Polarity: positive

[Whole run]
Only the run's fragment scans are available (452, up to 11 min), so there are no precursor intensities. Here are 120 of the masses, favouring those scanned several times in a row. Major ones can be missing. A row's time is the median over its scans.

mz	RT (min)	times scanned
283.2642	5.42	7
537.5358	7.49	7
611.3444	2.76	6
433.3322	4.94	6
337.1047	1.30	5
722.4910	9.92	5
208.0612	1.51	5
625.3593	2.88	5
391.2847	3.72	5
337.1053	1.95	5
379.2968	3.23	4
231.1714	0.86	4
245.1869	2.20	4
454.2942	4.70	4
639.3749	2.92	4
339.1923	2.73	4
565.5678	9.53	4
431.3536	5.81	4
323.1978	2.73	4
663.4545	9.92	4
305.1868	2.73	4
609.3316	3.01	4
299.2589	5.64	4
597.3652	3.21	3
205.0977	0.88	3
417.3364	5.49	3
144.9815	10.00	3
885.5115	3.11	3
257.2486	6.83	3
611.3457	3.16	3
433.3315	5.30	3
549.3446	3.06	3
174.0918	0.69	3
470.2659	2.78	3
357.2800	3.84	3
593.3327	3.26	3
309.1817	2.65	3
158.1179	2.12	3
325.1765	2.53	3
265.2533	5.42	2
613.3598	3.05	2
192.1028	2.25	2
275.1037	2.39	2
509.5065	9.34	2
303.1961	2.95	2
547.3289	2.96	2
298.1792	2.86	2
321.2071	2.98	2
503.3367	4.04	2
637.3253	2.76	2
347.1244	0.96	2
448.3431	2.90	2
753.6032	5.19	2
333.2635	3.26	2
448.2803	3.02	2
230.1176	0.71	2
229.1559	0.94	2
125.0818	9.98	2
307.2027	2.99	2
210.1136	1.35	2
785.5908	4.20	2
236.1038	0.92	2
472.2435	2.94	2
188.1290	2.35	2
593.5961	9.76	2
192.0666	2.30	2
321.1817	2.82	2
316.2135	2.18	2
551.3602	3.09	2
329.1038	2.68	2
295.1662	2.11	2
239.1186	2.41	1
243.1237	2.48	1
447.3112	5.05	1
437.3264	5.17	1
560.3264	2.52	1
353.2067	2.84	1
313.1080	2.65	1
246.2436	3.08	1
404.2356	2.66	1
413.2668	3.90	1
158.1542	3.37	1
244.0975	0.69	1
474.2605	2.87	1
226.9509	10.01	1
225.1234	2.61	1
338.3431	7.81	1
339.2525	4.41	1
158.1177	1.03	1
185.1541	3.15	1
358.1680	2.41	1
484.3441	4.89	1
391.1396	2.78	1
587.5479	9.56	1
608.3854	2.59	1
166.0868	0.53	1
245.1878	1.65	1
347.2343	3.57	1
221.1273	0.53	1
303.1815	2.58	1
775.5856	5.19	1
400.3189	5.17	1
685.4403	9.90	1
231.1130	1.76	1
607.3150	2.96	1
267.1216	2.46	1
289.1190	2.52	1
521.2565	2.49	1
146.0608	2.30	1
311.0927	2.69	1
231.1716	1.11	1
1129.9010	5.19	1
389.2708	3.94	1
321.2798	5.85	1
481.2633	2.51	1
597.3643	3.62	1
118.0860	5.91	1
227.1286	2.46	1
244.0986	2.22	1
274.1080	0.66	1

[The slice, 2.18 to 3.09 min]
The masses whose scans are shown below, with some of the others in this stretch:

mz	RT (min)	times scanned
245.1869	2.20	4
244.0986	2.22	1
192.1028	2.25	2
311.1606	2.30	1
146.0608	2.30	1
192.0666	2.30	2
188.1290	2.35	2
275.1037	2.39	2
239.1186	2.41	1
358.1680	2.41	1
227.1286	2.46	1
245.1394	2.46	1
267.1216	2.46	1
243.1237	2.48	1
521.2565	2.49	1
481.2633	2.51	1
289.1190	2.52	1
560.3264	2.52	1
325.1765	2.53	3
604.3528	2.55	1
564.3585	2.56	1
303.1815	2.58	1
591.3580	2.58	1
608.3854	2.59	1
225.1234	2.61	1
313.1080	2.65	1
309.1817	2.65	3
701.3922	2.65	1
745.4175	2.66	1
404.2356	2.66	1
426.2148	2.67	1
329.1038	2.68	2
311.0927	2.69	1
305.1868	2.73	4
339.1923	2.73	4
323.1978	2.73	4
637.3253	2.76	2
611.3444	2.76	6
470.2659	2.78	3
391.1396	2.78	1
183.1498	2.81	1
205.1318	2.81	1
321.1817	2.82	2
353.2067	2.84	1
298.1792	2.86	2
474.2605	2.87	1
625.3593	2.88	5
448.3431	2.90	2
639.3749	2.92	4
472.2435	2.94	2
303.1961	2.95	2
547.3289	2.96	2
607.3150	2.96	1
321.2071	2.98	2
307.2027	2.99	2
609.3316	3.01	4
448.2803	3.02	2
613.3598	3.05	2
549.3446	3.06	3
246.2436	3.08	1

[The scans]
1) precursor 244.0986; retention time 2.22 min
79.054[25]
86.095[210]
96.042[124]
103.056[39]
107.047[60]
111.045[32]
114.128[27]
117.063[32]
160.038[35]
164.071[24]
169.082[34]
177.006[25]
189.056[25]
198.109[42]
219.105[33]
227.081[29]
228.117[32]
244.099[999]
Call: By mass alone: 114.128 C7H16N+, 111.045 C6H7O2+, 86.095 C5H12N+, 79.054 C6H7+.

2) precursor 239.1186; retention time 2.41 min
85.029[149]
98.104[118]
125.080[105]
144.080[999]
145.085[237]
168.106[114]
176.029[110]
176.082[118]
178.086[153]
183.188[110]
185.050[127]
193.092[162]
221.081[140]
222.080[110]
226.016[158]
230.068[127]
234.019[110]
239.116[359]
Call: Tentative formulas, best first: C15H15N2O+, score 0.19. By mass alone: 144.080 C10H10N+.

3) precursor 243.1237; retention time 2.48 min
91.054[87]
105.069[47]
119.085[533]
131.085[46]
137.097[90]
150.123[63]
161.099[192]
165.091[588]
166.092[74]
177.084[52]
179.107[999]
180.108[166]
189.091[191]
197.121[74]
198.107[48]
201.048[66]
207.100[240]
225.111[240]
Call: C12H19O5+; most likely C12H18O5 as [M+H]+. No structure assigned.
Candidates for C12H18O5 [M+H]+, with the chance of each:
O=C(O)CCC12CCCCC1(O)OC(=O)CC2, p=10%
O=C(O)CCC1(CCC(=O)O)CCCCC1=O, p=9%
O=C(O)CCCCC1C(=O)CCC1CC(=O)O (in silico), p=7%
CC1CCC(CC(=O)O)C(CCC(=O)O)C1=O, p=5%
3-[3-(2-carboxyethyl)-2-oxocyclohexyl]propanoic acid, O=C(O)CCC1CCCC(CCC(=O)O)C1=O, p=4%
not listed, p=65%

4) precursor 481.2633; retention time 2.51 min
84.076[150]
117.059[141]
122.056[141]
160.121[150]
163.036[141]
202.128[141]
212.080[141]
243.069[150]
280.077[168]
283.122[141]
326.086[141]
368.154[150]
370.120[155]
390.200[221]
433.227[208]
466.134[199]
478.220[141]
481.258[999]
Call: Best ion formula, uncertain: C20H42NaO11+. Another ion of the same compound would help confirm this.

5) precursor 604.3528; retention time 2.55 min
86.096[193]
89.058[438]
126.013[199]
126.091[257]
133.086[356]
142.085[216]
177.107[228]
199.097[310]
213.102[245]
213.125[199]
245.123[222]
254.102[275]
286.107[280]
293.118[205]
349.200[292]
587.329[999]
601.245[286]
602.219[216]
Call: Best ion formula, uncertain: C26H54NO14+. Another ion of the same compound would help confirm this.

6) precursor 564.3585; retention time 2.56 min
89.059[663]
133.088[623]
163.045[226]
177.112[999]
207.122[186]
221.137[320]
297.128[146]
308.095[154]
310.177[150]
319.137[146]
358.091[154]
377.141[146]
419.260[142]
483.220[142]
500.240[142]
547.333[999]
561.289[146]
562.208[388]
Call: Best ion formula, uncertain: C24H54NO13+.

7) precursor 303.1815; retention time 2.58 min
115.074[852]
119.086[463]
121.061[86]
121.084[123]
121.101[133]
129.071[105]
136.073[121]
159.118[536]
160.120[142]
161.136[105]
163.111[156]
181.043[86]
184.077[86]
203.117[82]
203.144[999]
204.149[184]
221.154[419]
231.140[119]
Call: C15H27O6+; most likely C15H26O6 as [M+H]+. No structure assigned. Likely class: Prenol lipids.

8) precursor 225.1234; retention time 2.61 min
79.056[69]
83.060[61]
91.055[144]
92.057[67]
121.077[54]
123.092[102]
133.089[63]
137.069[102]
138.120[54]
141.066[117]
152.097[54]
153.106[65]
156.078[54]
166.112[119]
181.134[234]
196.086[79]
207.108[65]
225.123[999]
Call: Fragment formulas: 181.134 C10H17N2O+, 141.066 C6H9N2O2+, 91.055 C7H7+. C11H17N2O3+; most likely C11H16N2O3 as [M+H]+. No structure assigned.

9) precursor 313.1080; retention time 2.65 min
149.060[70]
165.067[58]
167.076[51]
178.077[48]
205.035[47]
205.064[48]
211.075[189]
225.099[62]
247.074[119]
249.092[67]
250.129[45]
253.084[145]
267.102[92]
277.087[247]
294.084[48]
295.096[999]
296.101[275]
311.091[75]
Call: Peaks explained: 295.096 C18H15O4+, 277.087 C18H13O3+, 211.075 C14H11O2+. C18H17O5+; most likely C18H16O5 as [M+H]+. No structure assigned.
Candidates for C18H16O5 [M+H]+, with the chance of each:
4-(1,8-dihydroxy-9-oxo-10H-anthracen-2-yl)butanoic acid, O=C(O)CCCc1ccc2c(c1O)C(=O)c1c(O)cccc1C2, p=6%
Tanshindiol A, Cc1coc2c1C(=O)C(=O)c1c-2ccc2c1CCCC2(O)CO, p=5%
not listed, p=89%

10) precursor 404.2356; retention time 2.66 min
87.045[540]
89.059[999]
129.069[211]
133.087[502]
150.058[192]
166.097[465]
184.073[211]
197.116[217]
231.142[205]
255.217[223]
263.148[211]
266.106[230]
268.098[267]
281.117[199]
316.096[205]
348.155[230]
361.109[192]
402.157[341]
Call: By mass alone: 129.069 C10H9+, 89.059 C4H9O2+, 87.045 C4H7O2+.

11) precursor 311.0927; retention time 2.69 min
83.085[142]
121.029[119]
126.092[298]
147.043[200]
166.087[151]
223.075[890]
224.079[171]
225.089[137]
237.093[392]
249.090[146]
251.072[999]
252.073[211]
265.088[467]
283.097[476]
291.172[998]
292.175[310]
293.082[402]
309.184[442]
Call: Best ion formula, uncertain: C18H15O5+. A better scan would help confirm this.

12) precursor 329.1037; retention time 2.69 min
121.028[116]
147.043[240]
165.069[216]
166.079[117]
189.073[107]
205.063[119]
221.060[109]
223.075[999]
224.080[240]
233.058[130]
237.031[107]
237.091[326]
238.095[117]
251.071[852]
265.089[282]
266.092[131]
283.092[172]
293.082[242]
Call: C18H17O6+; most likely C18H16O6 as [M+H]+. No structure assigned.

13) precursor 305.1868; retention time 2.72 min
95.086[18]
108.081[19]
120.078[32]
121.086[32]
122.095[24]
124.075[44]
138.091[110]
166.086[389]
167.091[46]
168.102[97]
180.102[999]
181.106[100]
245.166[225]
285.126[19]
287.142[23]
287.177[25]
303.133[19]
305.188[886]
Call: The ion is C17H25N2O3+.

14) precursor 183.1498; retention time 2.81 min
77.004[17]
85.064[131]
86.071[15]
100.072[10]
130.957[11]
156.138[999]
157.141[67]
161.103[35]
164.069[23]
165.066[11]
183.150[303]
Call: Fragments: 156.138 C9H18NO+, 85.064 C5H9O+. C10H19N2O+; most likely C10H18N2O as [M+H]+. No structure assigned.

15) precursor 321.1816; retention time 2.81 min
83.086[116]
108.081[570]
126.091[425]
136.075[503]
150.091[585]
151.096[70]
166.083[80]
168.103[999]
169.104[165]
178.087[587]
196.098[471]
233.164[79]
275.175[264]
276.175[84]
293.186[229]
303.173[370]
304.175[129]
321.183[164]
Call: Fragments: 196.098 C10H14NO3+, 178.087 C10H12NO2+, 168.103 C9H14NO2+, 150.091 C9H12NO+, 136.075 C8H10NO+, 108.081 C7H10N+. C17H25N2O4+; most likely C17H24N2O4 as [M+H]+. No structure assigned.

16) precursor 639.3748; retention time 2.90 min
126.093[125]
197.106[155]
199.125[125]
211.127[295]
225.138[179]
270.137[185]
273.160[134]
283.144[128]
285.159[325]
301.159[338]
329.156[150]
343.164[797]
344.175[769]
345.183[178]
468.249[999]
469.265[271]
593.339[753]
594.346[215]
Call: C35H51N4O7+; most likely C35H50N4O7 as [M+H]+. No structure assigned. Likely class: Tetrapyrroles and derivatives. A better scan would help confirm this.

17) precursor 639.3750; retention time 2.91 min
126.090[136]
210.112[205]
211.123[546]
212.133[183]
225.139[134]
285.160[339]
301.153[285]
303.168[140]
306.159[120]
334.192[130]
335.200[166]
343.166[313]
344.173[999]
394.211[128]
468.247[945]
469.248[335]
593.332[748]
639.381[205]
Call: C35H51N4O7+; most likely C35H50N4O7 as [M+H]+. No structure assigned. Likely class: Tetrapyrroles and derivatives. A better scan would help confirm this.

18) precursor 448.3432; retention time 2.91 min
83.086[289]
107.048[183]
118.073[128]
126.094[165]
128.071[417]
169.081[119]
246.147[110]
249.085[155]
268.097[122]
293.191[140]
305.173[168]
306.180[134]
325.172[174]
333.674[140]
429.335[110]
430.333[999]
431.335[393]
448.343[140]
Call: The ion is C27H46NO4+.

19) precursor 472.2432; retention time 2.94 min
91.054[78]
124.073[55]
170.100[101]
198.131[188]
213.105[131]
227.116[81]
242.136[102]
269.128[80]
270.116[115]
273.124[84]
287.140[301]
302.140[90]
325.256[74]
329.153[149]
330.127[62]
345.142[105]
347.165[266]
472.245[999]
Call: By mass alone: 91.054 C7H7+.

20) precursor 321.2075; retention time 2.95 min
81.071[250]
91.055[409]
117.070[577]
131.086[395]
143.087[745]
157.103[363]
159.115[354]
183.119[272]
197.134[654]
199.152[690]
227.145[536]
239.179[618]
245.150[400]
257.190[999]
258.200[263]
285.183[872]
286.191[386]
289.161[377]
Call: Peaks explained: 285.183 C19H25O2+, 257.190 C18H25O+, 239.179 C18H23+. C19H29O4+; most likely C19H28O4 as [M+H]+. No structure assigned. Much of the strong signal is not assigned to this ion.

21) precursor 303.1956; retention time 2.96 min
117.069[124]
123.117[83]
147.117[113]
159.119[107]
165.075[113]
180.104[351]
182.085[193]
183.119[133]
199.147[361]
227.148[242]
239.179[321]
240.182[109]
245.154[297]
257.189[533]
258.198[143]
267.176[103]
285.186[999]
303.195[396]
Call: The ion is C19H27O3+.
Candidates for C19H26O3 [M+H]+, with the chance of each:
CC12CCC3C(CCC4=CC(=O)C(O)CC43C)C1CCC2=O, p=14%
CC12CCC3C(CC(=O)C45OC4CCCC35C)C1CCC2=O, p=6%
not listed, p=80%

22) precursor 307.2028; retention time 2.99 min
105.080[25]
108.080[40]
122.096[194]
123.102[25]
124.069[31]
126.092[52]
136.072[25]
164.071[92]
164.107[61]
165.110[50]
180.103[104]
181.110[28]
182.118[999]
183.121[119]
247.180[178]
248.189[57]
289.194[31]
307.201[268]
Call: C17H27N2O3+; most likely C17H26N2O3 as [M+H]+. No structure assigned. A better scan would help confirm this.

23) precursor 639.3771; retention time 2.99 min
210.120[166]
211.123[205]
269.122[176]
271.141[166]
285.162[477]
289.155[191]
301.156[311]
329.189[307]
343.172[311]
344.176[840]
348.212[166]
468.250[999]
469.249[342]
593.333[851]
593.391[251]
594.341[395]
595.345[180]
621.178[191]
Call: C35H51N4O7+; most likely C35H50N4O7 as [M+H]+. No structure assigned. Likely class: Tetrapyrroles and derivatives. A better scan would help confirm this.

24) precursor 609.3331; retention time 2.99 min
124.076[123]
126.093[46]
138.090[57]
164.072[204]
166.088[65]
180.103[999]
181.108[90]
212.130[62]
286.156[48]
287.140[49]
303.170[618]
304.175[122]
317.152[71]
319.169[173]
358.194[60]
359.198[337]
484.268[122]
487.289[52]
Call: Best ion formula, uncertain: C38H45N2O5+.
Candidates for C38H44N2O5 [M+H]+, with the chance of each:
Cc1cccc(C)c1OCC(=O)NC(Cc1ccccc1)CC(O)C(Cc1ccccc1)NC(=O)COc1c(C)cccc1C, p=38%
not listed, p=62%

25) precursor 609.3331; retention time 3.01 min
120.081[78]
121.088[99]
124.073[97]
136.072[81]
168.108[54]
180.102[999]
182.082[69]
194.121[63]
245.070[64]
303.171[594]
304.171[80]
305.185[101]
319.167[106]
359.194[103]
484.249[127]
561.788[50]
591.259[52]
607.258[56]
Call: Assigned ions: 303.171 C17H23N2O3+, 180.102 C10H14NO2+. [M+H]+ of C38H44N2O5, probably Cc1cccc(C)c1OCC(=O)NC(Cc1ccccc1)CC(O)C(Cc1ccccc1)NC(=O)COc1c(C)cccc1C.
Candidates for C38H44N2O5 [M+H]+, with the chance of each:
Cc1cccc(C)c1OCC(=O)NC(Cc1ccccc1)CC(O)C(Cc1ccccc1)NC(=O)COc1c(C)cccc1C, p=71%
not listed, p=29%

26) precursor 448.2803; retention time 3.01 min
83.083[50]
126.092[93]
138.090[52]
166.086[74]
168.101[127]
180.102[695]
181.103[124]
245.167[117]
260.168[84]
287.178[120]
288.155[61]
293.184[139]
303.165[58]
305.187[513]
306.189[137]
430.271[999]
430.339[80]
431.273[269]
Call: The ion is C24H38N3O5+.

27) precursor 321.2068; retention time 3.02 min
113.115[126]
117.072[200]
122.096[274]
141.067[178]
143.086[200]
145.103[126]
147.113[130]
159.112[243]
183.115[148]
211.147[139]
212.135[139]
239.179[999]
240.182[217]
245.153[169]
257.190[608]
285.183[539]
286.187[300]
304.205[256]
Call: The ion is C19H29O4+.

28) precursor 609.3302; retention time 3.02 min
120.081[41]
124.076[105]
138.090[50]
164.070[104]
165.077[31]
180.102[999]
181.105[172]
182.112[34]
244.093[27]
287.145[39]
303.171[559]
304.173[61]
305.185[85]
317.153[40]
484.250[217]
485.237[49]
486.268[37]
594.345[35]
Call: C33H45N4O7+; most likely C33H44N4O7 as [M+H]+. No structure assigned. Likely class: Tetrapyrroles and derivatives.

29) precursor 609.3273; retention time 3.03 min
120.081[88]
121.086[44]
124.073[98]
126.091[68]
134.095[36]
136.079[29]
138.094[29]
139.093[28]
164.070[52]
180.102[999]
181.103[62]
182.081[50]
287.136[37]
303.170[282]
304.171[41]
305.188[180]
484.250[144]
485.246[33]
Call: Assigned ions: 484.250 C31H34NO4+, 303.170 C17H23N2O3+, 180.102 C10H14NO2+, 120.081 C8H10N+. C33H45N4O7+; most likely C33H44N4O7 as [M+H]+. No structure assigned. Likely class: Tetrapyrroles and derivatives.

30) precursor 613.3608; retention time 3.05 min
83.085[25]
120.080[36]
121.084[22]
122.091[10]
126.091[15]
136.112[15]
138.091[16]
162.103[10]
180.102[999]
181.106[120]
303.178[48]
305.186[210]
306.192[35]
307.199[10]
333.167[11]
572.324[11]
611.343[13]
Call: Best ion formula, uncertain: C33H49N4O7+. Likely class: Tetrapyrroles and derivatives.

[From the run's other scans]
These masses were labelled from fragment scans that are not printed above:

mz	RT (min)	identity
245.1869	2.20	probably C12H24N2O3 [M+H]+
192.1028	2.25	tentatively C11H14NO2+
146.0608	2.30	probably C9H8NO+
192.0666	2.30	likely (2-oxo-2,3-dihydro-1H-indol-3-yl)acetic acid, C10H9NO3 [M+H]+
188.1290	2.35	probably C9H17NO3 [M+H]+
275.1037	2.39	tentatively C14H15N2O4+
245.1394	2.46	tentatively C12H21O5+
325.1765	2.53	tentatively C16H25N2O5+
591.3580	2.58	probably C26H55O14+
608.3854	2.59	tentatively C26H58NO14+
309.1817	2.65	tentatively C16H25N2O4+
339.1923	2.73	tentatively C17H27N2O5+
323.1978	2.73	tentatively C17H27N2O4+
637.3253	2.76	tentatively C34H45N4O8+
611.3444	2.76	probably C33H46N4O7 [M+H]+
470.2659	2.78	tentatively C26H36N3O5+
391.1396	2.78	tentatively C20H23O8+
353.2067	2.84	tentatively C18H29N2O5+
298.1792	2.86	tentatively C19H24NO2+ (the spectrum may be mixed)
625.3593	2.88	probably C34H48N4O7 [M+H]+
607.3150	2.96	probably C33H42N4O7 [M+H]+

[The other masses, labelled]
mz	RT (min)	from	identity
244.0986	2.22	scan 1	unknown
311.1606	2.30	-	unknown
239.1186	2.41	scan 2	unknown
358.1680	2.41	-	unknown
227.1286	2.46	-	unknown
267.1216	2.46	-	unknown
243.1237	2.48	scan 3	probably C12H18O5 [M+H]+
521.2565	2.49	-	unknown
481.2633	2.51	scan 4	tentatively C20H42NaO11+
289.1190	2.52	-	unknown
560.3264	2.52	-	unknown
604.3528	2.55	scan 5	tentatively C26H54NO14+
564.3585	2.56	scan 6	tentatively C24H54NO13+
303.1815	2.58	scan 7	probably C15H26O6 [M+H]+
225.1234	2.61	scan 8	probably C11H16N2O3 [M+H]+
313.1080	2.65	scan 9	probably C18H16O5 [M+H]+
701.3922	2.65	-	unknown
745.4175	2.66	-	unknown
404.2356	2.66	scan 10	unknown
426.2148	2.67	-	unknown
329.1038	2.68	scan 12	probably C18H16O6 [M+H]+
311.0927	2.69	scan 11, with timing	probably [M+H-H2O]+ of the molecule that gives 329.1038 (C18H16O6)
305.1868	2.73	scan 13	C17H25N2O3+
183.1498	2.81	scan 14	probably C10H18N2O [M+H]+
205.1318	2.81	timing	probably [M+Na]+ of the molecule that gives 183.1498 (C10H18N2O)
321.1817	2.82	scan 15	probably C17H24N2O4 [M+H]+
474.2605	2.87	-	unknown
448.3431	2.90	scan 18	probably C27H46NO4+
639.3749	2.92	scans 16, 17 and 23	probably C35H50N4O7 [M+H]+
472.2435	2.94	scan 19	unknown
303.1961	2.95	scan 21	C19H27O3+
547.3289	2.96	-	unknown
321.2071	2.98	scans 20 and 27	probably C19H28O4 [M+H]+ (the spectrum may be mixed)
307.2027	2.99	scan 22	probably C17H26N2O3 [M+H]+
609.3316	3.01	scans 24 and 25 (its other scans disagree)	likely Cc1cccc(C)c1OCC(=O)NC(Cc1ccccc1)CC(O)C(Cc1ccccc1)NC(=O)COc1c(C)cccc1C, C38H44N2O5 [M+H]+
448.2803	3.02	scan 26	C24H38N3O5+
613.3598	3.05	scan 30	tentatively C33H49N4O7+
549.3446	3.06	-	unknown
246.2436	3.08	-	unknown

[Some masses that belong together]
- At 2.68 min, 2 masses probably come from one molecule, C18H16O6: 329.1038 [M+H]+ and 311.0927 [M+H-H2O]+.
- At 2.81 min, 2 masses probably come from one molecule, C10H18N2O: 183.1498 [M+H]+ and 205.1318 [M+Na]+.